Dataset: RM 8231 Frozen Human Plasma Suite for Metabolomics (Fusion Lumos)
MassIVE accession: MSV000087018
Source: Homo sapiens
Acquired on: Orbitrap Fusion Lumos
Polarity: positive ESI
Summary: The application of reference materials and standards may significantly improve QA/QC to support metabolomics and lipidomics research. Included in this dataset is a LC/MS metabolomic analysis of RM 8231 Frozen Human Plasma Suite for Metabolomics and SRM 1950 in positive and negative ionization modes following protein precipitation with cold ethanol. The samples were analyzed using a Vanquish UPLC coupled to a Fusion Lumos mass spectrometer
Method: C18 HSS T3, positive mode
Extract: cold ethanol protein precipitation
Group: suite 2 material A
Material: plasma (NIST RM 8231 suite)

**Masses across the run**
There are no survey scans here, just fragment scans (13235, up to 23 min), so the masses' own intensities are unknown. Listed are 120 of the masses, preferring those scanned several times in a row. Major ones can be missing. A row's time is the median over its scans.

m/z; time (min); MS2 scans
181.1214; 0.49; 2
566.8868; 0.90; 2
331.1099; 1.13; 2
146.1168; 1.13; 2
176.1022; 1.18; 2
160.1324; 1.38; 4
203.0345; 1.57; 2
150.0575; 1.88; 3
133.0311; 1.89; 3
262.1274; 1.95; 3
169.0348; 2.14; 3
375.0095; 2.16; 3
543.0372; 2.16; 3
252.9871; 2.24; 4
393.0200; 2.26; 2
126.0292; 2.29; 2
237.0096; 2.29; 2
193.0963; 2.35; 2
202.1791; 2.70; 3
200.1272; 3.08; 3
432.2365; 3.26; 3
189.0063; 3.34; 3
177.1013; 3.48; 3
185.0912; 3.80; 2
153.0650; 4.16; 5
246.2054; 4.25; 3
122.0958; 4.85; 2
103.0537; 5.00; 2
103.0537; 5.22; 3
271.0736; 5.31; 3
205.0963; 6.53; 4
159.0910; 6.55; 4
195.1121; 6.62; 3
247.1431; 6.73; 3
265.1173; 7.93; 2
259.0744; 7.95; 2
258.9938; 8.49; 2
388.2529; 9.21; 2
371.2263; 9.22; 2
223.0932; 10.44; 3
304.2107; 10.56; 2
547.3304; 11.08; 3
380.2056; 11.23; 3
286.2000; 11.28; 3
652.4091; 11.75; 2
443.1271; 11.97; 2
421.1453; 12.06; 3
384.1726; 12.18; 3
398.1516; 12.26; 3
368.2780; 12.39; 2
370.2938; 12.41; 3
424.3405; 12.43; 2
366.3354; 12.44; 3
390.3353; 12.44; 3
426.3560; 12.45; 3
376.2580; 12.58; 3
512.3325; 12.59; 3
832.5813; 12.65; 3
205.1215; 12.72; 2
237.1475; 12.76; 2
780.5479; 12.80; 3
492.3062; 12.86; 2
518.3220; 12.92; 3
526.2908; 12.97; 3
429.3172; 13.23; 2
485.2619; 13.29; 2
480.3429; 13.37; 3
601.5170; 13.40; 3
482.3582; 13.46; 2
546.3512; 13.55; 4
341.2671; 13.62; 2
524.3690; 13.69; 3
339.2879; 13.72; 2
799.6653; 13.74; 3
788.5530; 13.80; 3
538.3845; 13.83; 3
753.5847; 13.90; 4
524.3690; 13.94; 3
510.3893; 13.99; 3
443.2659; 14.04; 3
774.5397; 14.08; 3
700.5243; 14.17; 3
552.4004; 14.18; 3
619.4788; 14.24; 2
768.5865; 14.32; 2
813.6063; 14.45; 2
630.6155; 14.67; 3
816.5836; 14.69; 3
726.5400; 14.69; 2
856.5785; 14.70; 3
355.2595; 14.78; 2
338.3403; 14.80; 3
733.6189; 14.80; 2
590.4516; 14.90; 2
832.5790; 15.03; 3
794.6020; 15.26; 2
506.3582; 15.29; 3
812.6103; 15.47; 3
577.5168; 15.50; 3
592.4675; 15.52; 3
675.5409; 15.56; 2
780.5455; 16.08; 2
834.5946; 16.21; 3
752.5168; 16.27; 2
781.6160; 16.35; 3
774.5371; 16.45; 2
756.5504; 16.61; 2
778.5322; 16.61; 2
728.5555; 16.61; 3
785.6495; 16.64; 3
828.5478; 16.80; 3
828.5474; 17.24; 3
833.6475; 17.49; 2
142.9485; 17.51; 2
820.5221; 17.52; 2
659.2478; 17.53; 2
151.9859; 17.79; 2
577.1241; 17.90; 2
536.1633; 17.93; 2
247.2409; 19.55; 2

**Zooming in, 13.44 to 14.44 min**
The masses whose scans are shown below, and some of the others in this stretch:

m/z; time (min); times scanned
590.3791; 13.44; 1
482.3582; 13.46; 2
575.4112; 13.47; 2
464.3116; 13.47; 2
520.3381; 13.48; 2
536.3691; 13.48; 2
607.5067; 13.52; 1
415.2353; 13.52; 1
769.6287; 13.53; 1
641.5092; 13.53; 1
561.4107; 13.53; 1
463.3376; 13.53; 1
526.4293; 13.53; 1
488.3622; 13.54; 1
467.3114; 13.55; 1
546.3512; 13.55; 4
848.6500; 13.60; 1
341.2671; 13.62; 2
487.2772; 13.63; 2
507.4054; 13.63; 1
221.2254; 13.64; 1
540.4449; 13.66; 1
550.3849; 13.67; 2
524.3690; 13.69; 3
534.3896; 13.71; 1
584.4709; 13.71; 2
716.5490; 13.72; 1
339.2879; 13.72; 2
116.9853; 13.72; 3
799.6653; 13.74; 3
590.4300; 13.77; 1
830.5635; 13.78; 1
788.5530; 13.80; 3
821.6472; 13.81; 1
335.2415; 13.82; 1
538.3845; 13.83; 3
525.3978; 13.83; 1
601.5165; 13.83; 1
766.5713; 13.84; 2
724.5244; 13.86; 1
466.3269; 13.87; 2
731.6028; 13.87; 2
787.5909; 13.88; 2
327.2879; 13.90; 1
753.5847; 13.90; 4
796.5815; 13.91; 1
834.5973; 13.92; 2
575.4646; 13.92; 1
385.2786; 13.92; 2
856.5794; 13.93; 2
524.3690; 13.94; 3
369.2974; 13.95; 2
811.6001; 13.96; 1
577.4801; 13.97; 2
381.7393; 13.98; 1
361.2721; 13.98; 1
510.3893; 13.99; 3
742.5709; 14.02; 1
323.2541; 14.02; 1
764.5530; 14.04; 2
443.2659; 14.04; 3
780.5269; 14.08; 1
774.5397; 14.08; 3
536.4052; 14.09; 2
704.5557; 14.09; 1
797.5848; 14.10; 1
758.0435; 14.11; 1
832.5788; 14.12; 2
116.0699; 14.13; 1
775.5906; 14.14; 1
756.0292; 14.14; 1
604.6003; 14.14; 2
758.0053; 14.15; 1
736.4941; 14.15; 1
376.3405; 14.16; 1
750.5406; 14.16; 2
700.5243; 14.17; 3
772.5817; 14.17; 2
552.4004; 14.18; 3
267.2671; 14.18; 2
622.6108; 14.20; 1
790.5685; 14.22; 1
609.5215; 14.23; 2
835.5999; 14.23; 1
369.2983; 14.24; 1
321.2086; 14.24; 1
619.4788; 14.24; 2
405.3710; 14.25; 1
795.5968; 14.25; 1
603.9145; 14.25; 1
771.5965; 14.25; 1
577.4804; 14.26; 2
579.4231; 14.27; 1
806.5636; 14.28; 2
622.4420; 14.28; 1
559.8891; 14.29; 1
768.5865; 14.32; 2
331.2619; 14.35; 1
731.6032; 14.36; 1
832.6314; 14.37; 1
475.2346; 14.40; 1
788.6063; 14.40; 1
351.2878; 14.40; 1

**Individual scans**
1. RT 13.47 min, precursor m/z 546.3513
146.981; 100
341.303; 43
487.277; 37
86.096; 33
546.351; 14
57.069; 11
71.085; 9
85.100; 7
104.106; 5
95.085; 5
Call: Ion C26H54NNaO7P+, likely [M+Na]+ of C26H54NO7P; structure open. Estimated probability 1.00.
Annotated peaks:
546.351 C26H54NNaO7P+ (precursor)
487.277 C23H45NaO7P+
341.303 C21H41O3+
146.981 C2H5NaO4P+
104.106 C5H14NO+
95.085 C7H11+
86.096 C5H12N+
85.100 C6H13+
71.085 C5H11+
57.069 C4H9+

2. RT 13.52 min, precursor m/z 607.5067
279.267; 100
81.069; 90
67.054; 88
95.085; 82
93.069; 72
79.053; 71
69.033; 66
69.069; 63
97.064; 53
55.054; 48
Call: Ion formula probably C41H67O3+.
Annotated peaks:
279.267 C19H35O+
97.064 C6H9O+
95.085 C7H11+
93.069 C7H9+
81.069 C6H9+
79.053 C6H7+
69.069 C5H9+
69.033 C4H5O+
67.054 C5H7+
55.054 C4H7+

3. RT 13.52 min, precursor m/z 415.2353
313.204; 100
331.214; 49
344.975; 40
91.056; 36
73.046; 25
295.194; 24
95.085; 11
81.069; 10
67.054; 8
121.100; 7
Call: Low-mass fragments fit 121.100 C9H13+, 95.085 C7H11+, 81.069 C6H9+, 67.054 C5H7+. Formula: undetermined. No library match.

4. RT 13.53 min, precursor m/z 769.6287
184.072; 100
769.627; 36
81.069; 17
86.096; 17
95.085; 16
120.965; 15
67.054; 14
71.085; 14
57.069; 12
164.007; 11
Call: Low-mass fragments fit 95.085 C7H11+, 86.096 C5H12N+, 81.069 C6H9+, 71.085 C5H11+, 67.054 C5H7+, 57.069 C4H9+. Formula: undetermined. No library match.

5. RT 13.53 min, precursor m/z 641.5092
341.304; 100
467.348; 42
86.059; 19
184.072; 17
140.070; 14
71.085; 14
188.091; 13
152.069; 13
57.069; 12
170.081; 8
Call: Ion formula probably C39H70NaO5+.
Annotated peaks:
341.304 C21H41O3+
71.085 C5H11+
57.069 C4H9+

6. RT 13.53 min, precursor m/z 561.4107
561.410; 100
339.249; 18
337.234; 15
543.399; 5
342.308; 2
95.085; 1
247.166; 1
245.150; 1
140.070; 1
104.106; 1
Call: Losses from the precursor: H2O to 543.399. Low-mass fragments fit 140.070 C7H10NO2+, 104.106 C5H14NO+, 95.085 C7H11+. Formula: undetermined. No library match.

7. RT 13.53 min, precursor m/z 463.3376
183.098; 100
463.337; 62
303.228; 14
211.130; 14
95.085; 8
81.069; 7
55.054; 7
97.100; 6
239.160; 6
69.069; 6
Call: Low-mass fragments fit 97.100 C7H13+, 95.085 C7H11+, 81.069 C6H9+, 69.069 C5H9+, 55.054 C4H7+. Formula: undetermined. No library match.

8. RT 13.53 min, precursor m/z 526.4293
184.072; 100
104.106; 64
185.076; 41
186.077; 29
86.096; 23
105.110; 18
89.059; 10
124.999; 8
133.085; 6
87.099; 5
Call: Low-mass fragments fit 133.085 C6H13O3+, 104.106 C5H14NO+, 89.059 C4H9O2+, 86.096 C5H12N+. Commonly read as 104.106 (choline), though other structures fit. Formula: undetermined. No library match.

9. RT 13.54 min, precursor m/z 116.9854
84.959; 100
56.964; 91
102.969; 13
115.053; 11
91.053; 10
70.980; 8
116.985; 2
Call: Likely inorganic or metal-containing ion. Estimated probability 0.80.

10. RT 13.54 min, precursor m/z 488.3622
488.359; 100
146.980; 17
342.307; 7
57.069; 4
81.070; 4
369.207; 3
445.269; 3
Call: Low-mass fragments fit 81.070 C6H9+, 57.069 C4H9+. Formula: undetermined. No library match.

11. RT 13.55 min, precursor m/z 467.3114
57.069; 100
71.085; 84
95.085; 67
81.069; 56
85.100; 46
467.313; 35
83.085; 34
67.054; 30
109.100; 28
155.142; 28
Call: Low-mass fragments fit 155.142 C10H19O+, 109.100 C8H13+, 95.085 C7H11+, 85.100 C6H13+, 83.085 C6H11+, 81.069 C6H9+, 71.085 C5H11+, 67.054 C5H7+, 57.069 C4H9+. Formula: undetermined. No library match.

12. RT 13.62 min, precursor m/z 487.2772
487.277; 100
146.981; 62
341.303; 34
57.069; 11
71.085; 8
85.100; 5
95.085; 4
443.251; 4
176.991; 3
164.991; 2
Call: Ion formula probably C23H45NaO7P+. Possibly formed in the source. Estimated probability 0.80.
Annotated peaks:
487.277 C23H45NaO7P+ (precursor)
341.303 C21H41O3+
176.991 C3H7NaO5P+
146.981 C2H5NaO4P+
95.085 C7H11+
85.100 C6H13+
71.085 C5H11+
57.069 C4H9+

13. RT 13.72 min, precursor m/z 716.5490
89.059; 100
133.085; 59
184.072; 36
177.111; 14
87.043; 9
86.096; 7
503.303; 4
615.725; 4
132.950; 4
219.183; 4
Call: Low-mass fragments fit 133.085 C6H13O3+, 89.059 C4H9O2+, 87.043 C4H7O2+, 86.096 C5H12N+. Commonly read as 133.085 (polyethylene glycol unit), 89.059 (polyethylene glycol unit), though other structures fit. Formula: undetermined. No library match.

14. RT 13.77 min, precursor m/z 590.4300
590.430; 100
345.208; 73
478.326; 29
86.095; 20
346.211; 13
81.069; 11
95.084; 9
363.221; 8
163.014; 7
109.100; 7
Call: Low-mass fragments fit 109.100 C8H13+, 95.084 C7H11+, 86.095 C5H12N+, 81.069 C6H9+. Formula: undetermined. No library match.

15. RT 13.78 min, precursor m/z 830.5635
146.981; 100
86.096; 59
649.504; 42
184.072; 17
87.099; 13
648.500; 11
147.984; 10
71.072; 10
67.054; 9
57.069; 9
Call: Ion formula probably C46H82NNaO8P+. Estimated probability 0.69. Likely class: Glycerophospholipids.
Annotated peaks:
146.981 C2H5NaO4P+
86.096 C5H12N+
67.054 C5H7+
57.069 C4H9+

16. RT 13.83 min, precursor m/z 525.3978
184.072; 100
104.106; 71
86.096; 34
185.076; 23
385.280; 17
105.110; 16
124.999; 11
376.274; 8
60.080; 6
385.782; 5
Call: Low-mass fragments fit 104.106 C5H14NO+, 86.096 C5H12N+, 60.080 C3H10N+. Commonly read as 104.106 (choline), though other structures fit. Formula: undetermined. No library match.

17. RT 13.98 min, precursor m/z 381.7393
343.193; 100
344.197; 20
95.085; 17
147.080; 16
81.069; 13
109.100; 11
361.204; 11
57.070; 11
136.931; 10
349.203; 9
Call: Low-mass fragments fit 109.100 C8H13+, 95.085 C7H11+, 81.069 C6H9+, 57.070 C4H9+. Formula: undetermined. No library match.

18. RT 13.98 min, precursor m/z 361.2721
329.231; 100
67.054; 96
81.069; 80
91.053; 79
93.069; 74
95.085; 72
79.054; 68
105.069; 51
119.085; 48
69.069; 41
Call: Composition C23H37O3+; not identified further. Estimated probability 1.00.
Annotated peaks:
119.085 C9H11+
105.069 C8H9+
95.085 C7H11+
93.069 C7H9+
91.053 C7H7+
81.069 C6H9+
79.054 C6H7+
69.069 C5H9+
67.054 C5H7+

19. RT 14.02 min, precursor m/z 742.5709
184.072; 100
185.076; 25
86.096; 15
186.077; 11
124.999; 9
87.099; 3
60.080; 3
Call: [M+H]+ of PC O-34:3, C42H80NO7P (rule-based lipid annotation).
Annotated peaks:
184.072 C5H15NO4P+
124.999 C2H6O4P+
86.096 C5H12N+

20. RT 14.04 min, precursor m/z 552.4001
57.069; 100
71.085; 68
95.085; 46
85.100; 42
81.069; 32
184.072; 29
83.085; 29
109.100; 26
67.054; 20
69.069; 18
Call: Probably PE O-23:0, C28H58NO7P, as [M+H]+. Estimated probability 0.77.
Annotated peaks:
184.072 C5H15NO4P+
109.100 C8H13+
95.085 C7H11+
85.100 C6H13+
83.085 C6H11+
81.069 C6H9+
71.085 C5H11+
69.069 C5H9+
67.054 C5H7+
57.069 C4H9+

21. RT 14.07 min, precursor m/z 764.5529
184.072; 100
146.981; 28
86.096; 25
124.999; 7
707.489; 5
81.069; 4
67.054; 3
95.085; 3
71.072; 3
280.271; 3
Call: Elutes with scan 19, and the two masses fit one molecule, C42H80NO7P, as [M+H]+ there and [M+Na]+ here. That would make the ion C42H80NNaO7P+.
Annotated peaks:
146.981 C2H5NaO4P+
86.096 C5H12N+

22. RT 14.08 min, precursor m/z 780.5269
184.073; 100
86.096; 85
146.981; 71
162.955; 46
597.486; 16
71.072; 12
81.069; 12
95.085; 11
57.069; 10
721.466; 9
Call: Comes out with scan 19, and the two masses fit one molecule, C42H80NO7P, as [M+H]+ there and [M+K]+ here. Probably PC O-34:3, C42H80NO7P, as [M+K]+. This ion alone may not settle the call. Estimated probability 0.82.
Annotated peaks:
162.955 C2H5KO4P+
95.085 C7H11+
86.096 C5H12N+
81.069 C6H9+
57.069 C4H9+

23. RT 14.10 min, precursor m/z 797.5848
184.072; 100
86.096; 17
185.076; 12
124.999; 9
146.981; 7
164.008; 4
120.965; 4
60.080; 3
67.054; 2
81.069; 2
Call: Ion formula probably C45H83NO8P+.

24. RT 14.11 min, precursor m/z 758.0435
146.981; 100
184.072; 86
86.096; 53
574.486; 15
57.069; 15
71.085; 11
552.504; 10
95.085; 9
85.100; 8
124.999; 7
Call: Low-mass fragments fit 95.085 C7H11+, 86.096 C5H12N+, 85.100 C6H13+, 71.085 C5H11+, 57.069 C4H9+. Formula: undetermined. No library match.

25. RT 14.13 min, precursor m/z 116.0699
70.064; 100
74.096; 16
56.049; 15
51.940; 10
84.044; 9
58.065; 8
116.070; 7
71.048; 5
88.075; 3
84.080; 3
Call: [M+H]+ of C5H9NO2; best candidate, uncertain: Proline, O=C(O)C1CCCN1. Estimated probability 0.69.
Candidates for C5H9NO2 [M+H]+, with the chance of each:
Proline, O=C(O)C1CCCN1 69%
other 31%
Annotated peaks:
116.070 C5H10NO2+ (precursor)
84.044 C4H6NO+
71.048 C4H7O+
70.064 C4H8N+
58.065 C3H8N+
56.049 C3H6N+

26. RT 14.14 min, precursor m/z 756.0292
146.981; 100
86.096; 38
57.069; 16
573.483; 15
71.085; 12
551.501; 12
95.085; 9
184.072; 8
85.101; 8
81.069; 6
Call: Low-mass fragments fit 95.085 C7H11+, 86.096 C5H12N+, 85.101 C6H13+, 81.069 C6H9+, 71.085 C5H11+, 57.069 C4H9+. Formula: undetermined. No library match.

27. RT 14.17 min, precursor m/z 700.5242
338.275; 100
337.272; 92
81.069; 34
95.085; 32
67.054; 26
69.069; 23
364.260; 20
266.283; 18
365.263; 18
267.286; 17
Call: Composition C39H75NO7P+; not identified further. Estimated probability 1.00. Likely class: Glycerophospholipids.
Annotated peaks:
337.272 C21H37O3+
266.283 C18H36N+
95.085 C7H11+
81.069 C6H9+
69.069 C5H9+
67.054 C5H7+

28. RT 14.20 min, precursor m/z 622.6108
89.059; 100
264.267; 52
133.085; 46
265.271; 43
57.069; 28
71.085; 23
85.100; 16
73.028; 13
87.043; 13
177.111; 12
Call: Probably Cer 40:1;O2, C40H79NO3, as [M+H]+. Estimated probability 0.84.
Annotated peaks:
264.267 C18H34N+
87.043 C4H7O2+
85.100 C6H13+
73.028 C3H5O2+
71.085 C5H11+
57.069 C4H9+

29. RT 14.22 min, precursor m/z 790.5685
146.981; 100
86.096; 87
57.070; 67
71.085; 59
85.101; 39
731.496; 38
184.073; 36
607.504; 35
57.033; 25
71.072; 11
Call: Tentatively the lipid PC O-36:4 (C44H82NO7P, [M+Na]+). Estimated probability 0.55.
Annotated peaks:
731.496 C41H73NaO7P+
146.981 C2H5NaO4P+
86.096 C5H12N+
85.101 C6H13+
71.085 C5H11+
57.070 C4H9+
57.033 C3H5O+

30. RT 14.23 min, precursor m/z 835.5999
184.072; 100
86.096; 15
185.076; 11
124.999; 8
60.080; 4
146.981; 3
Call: Probably PC 40:6, C48H84NO8P, as [M+H]+. The selected precursor is its M+1 isotope peak. Estimated probability 0.85.

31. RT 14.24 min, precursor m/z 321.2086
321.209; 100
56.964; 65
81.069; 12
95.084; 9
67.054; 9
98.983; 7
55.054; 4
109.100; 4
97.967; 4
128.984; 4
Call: Low-mass fragments fit 109.100 C8H13+, 95.084 C7H11+, 81.069 C6H9+, 67.054 C5H7+, 55.054 C4H7+. Formula: undetermined. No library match.

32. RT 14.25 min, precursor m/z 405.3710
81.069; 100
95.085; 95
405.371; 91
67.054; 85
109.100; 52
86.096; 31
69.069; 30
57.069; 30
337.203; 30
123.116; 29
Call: Low-mass fragments fit 123.116 C9H15+, 109.100 C8H13+, 95.085 C7H11+, 86.096 C5H12N+, 81.069 C6H9+, 69.069 C5H9+, 67.054 C5H7+, 57.069 C4H9+. Commonly read as 86.096 (leucine or isoleucine immonium), though other structures fit. Formula: undetermined. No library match.

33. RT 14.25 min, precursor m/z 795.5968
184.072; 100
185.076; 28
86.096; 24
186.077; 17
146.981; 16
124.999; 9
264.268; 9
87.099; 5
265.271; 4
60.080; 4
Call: Tentatively the lipid PE O-40:6 (C45H80NO7P, [M+NH4]+). This ion alone may not settle the call. Estimated probability 0.54.
Annotated peaks:
184.072 C5H15NO4P+
124.999 C2H6O4P+
86.096 C5H12N+
60.080 C3H10N+

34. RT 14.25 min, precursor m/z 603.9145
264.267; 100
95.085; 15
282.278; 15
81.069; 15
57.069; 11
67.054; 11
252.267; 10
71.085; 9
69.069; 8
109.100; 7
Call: Low-mass fragments fit 109.100 C8H13+, 95.085 C7H11+, 81.069 C6H9+, 71.085 C5H11+, 69.069 C5H9+, 67.054 C5H7+, 57.069 C4H9+. Formula: undetermined. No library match.

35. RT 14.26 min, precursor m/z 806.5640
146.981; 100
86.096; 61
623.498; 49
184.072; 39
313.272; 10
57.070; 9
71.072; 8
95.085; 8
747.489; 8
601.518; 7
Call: Ion C44H82NNaO8P+, likely [M+Na]+ of C44H82NO8P; structure open. Estimated probability 0.81.
Annotated peaks:
747.489 C41H73NaO8P+
313.272 C19H37O3+
146.981 C2H5NaO4P+
95.085 C7H11+
86.096 C5H12N+
57.070 C4H9+

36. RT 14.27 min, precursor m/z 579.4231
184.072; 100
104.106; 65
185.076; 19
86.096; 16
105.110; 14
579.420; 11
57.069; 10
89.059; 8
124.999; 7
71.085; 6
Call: Low-mass fragments fit 104.106 C5H14NO+, 89.059 C4H9O2+, 86.096 C5H12N+, 71.085 C5H11+, 57.069 C4H9+. Commonly read as 104.106 (choline), though other structures fit. Formula: undetermined. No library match.

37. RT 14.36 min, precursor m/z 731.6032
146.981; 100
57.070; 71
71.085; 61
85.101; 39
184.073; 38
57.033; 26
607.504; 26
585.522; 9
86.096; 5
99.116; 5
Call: Composition C41H84N2O6P+; not identified further. Estimated probability 1.00. Likely class: Sphingolipids.
Annotated peaks:
184.073 C5H15NO4P+
99.116 C7H15+
86.096 C5H12N+
85.101 C6H13+
71.085 C5H11+
57.070 C4H9+
57.033 C3H5O+

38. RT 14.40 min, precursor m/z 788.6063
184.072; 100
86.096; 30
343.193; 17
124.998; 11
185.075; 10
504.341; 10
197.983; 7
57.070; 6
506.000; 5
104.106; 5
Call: Low-mass fragments fit 86.096 C5H12N+, 57.070 C4H9+. Formula: undetermined. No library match.

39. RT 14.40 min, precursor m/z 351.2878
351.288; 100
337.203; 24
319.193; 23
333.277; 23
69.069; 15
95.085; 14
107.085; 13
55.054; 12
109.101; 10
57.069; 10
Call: Composition C22H39O3+; not identified further. Estimated probability 0.98.
Annotated peaks:
351.288 C22H39O3+ (precursor)
333.277 C22H37O2+
109.101 C8H13+
107.085 C8H11+
95.085 C7H11+
69.069 C5H9+
57.069 C4H9+
55.054 C4H7+

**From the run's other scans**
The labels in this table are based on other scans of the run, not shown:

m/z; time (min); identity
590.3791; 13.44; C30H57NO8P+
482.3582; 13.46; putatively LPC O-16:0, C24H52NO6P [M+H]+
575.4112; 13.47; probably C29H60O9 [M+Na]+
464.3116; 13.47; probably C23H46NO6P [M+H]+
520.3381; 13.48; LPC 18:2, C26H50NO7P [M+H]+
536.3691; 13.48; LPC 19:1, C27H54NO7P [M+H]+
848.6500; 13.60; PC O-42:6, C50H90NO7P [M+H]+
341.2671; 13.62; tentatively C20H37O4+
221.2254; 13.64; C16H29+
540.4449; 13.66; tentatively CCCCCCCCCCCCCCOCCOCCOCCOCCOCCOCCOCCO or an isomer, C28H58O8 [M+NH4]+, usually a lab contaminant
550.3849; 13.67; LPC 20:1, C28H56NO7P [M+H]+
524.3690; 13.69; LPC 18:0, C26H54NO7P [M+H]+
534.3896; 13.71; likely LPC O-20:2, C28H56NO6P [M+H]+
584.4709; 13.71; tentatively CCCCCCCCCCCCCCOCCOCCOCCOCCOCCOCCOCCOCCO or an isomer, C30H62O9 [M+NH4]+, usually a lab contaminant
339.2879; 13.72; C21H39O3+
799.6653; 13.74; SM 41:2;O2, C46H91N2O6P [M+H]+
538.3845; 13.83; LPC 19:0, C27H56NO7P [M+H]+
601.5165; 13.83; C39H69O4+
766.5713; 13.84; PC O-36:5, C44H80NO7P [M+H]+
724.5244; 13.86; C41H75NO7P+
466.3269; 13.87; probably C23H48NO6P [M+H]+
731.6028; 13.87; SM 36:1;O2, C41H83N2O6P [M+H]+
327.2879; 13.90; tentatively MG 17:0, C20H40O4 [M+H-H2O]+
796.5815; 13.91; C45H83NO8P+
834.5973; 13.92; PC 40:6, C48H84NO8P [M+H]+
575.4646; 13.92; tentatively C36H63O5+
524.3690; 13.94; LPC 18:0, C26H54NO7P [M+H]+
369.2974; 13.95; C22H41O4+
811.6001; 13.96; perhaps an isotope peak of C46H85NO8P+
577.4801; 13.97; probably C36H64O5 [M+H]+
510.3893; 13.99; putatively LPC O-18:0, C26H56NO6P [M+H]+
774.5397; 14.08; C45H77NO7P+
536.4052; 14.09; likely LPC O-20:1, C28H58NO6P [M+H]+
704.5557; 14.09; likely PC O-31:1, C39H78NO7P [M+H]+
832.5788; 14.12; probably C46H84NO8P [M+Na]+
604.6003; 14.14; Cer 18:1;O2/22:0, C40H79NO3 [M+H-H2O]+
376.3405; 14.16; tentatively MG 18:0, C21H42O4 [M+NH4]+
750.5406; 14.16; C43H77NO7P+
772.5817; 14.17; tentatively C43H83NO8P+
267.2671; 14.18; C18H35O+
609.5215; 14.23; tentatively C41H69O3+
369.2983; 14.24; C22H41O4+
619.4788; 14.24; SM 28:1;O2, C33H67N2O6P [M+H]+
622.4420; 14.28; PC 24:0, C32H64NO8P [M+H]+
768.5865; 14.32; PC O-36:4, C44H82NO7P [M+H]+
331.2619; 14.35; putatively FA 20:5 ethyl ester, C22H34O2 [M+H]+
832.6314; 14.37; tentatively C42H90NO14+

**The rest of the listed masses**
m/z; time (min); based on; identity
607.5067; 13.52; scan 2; tentatively C41H67O3+
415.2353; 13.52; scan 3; unassigned
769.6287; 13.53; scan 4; unassigned
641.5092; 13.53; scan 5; tentatively C39H70NaO5+
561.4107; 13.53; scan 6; unassigned
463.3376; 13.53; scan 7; unassigned
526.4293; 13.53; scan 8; unassigned
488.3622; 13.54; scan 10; unassigned
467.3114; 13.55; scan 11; unassigned
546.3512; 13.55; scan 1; probably C26H54NO7P [M+Na]+
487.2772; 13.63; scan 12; tentatively C23H45NaO7P+
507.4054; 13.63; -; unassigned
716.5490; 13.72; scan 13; unassigned
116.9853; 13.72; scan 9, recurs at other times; probably an inorganic or metal-containing ion (perhaps background, or a peak's tail)
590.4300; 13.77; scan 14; unassigned
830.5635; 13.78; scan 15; tentatively C46H82NNaO8P+
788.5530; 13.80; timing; probably [M+Na]+ of the molecule that gives 766.5713 (PC O-36:5)
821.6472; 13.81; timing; probably [M+Na]+ of the molecule that gives 799.6653 (SM 41:2;O2)
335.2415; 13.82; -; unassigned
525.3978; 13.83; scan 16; unassigned
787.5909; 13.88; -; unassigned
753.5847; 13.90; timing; probably [M+Na]+ of the molecule that gives 731.6028 (SM 36:1;O2)
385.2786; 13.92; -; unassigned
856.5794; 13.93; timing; probably [M+Na]+ of the molecule that gives 834.5973 (PC 40:6)
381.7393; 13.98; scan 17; unassigned
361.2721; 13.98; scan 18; C23H37O3+
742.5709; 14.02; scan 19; PC O-34:3, C42H80NO7P [M+H]+
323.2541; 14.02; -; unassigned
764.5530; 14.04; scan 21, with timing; probably [M+Na]+ of the molecule that gives 742.5709 (PC O-34:3)
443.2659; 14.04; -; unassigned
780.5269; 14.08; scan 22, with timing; probably [M+K]+ of the molecule that gives 742.5709 (PC O-34:3)
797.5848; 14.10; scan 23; perhaps an isotope peak of C45H83NO8P+
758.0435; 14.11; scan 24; unassigned
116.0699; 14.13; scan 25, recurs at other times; tentatively Proline, C5H9NO2 [M+H]+ (perhaps background, or a peak's tail)
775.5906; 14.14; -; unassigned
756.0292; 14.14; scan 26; unassigned
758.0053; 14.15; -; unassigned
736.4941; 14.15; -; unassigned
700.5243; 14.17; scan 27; C39H75NO7P+
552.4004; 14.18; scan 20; likely PE O-23:0, C28H58NO7P [M+H]+
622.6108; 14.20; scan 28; likely Cer 40:1;O2, C40H79NO3 [M+H]+
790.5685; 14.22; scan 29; tentatively PC O-36:4, C44H82NO7P [M+Na]+
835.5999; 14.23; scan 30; perhaps an isotope peak of C48H85NO8P+
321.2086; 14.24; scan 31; unassigned
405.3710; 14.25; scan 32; unassigned
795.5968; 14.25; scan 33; tentatively PE O-40:6, C45H80NO7P [M+NH4]+
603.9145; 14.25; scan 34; unassigned
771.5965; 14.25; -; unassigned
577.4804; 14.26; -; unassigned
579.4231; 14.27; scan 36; unassigned
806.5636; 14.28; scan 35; probably C44H82NO8P [M+Na]+
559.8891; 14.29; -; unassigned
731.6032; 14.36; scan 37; C41H84N2O6P+
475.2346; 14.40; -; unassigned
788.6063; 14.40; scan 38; unassigned
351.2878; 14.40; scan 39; C22H39O3+

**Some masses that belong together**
- At 13.74 min, 2 masses probably come from one molecule, SM 41:2;O2 (C46H91N2O6P): 799.6653 [M+H]+ and 821.6472 [M+Na]+.
- At 13.84 min, 2 masses probably come from one molecule, PC O-36:5 (C44H80NO7P): 766.5713 [M+H]+ and 788.5530 [M+Na]+.
- At 13.87 min, 2 masses probably come from one molecule, SM 36:1;O2 (C41H83N2O6P): 731.6028 [M+H]+ and 753.5847 [M+Na]+.
- At 13.92 min, 2 masses probably come from one molecule, PC 40:6 (C48H84NO8P): 834.5973 [M+H]+ and 856.5794 [M+Na]+.
- At 14.02 min, 3 masses probably come from one molecule, PC O-34:3 (C42H80NO7P): 742.5709 [M+H]+, 764.5530 [M+Na]+ and 780.5269 [M+K]+.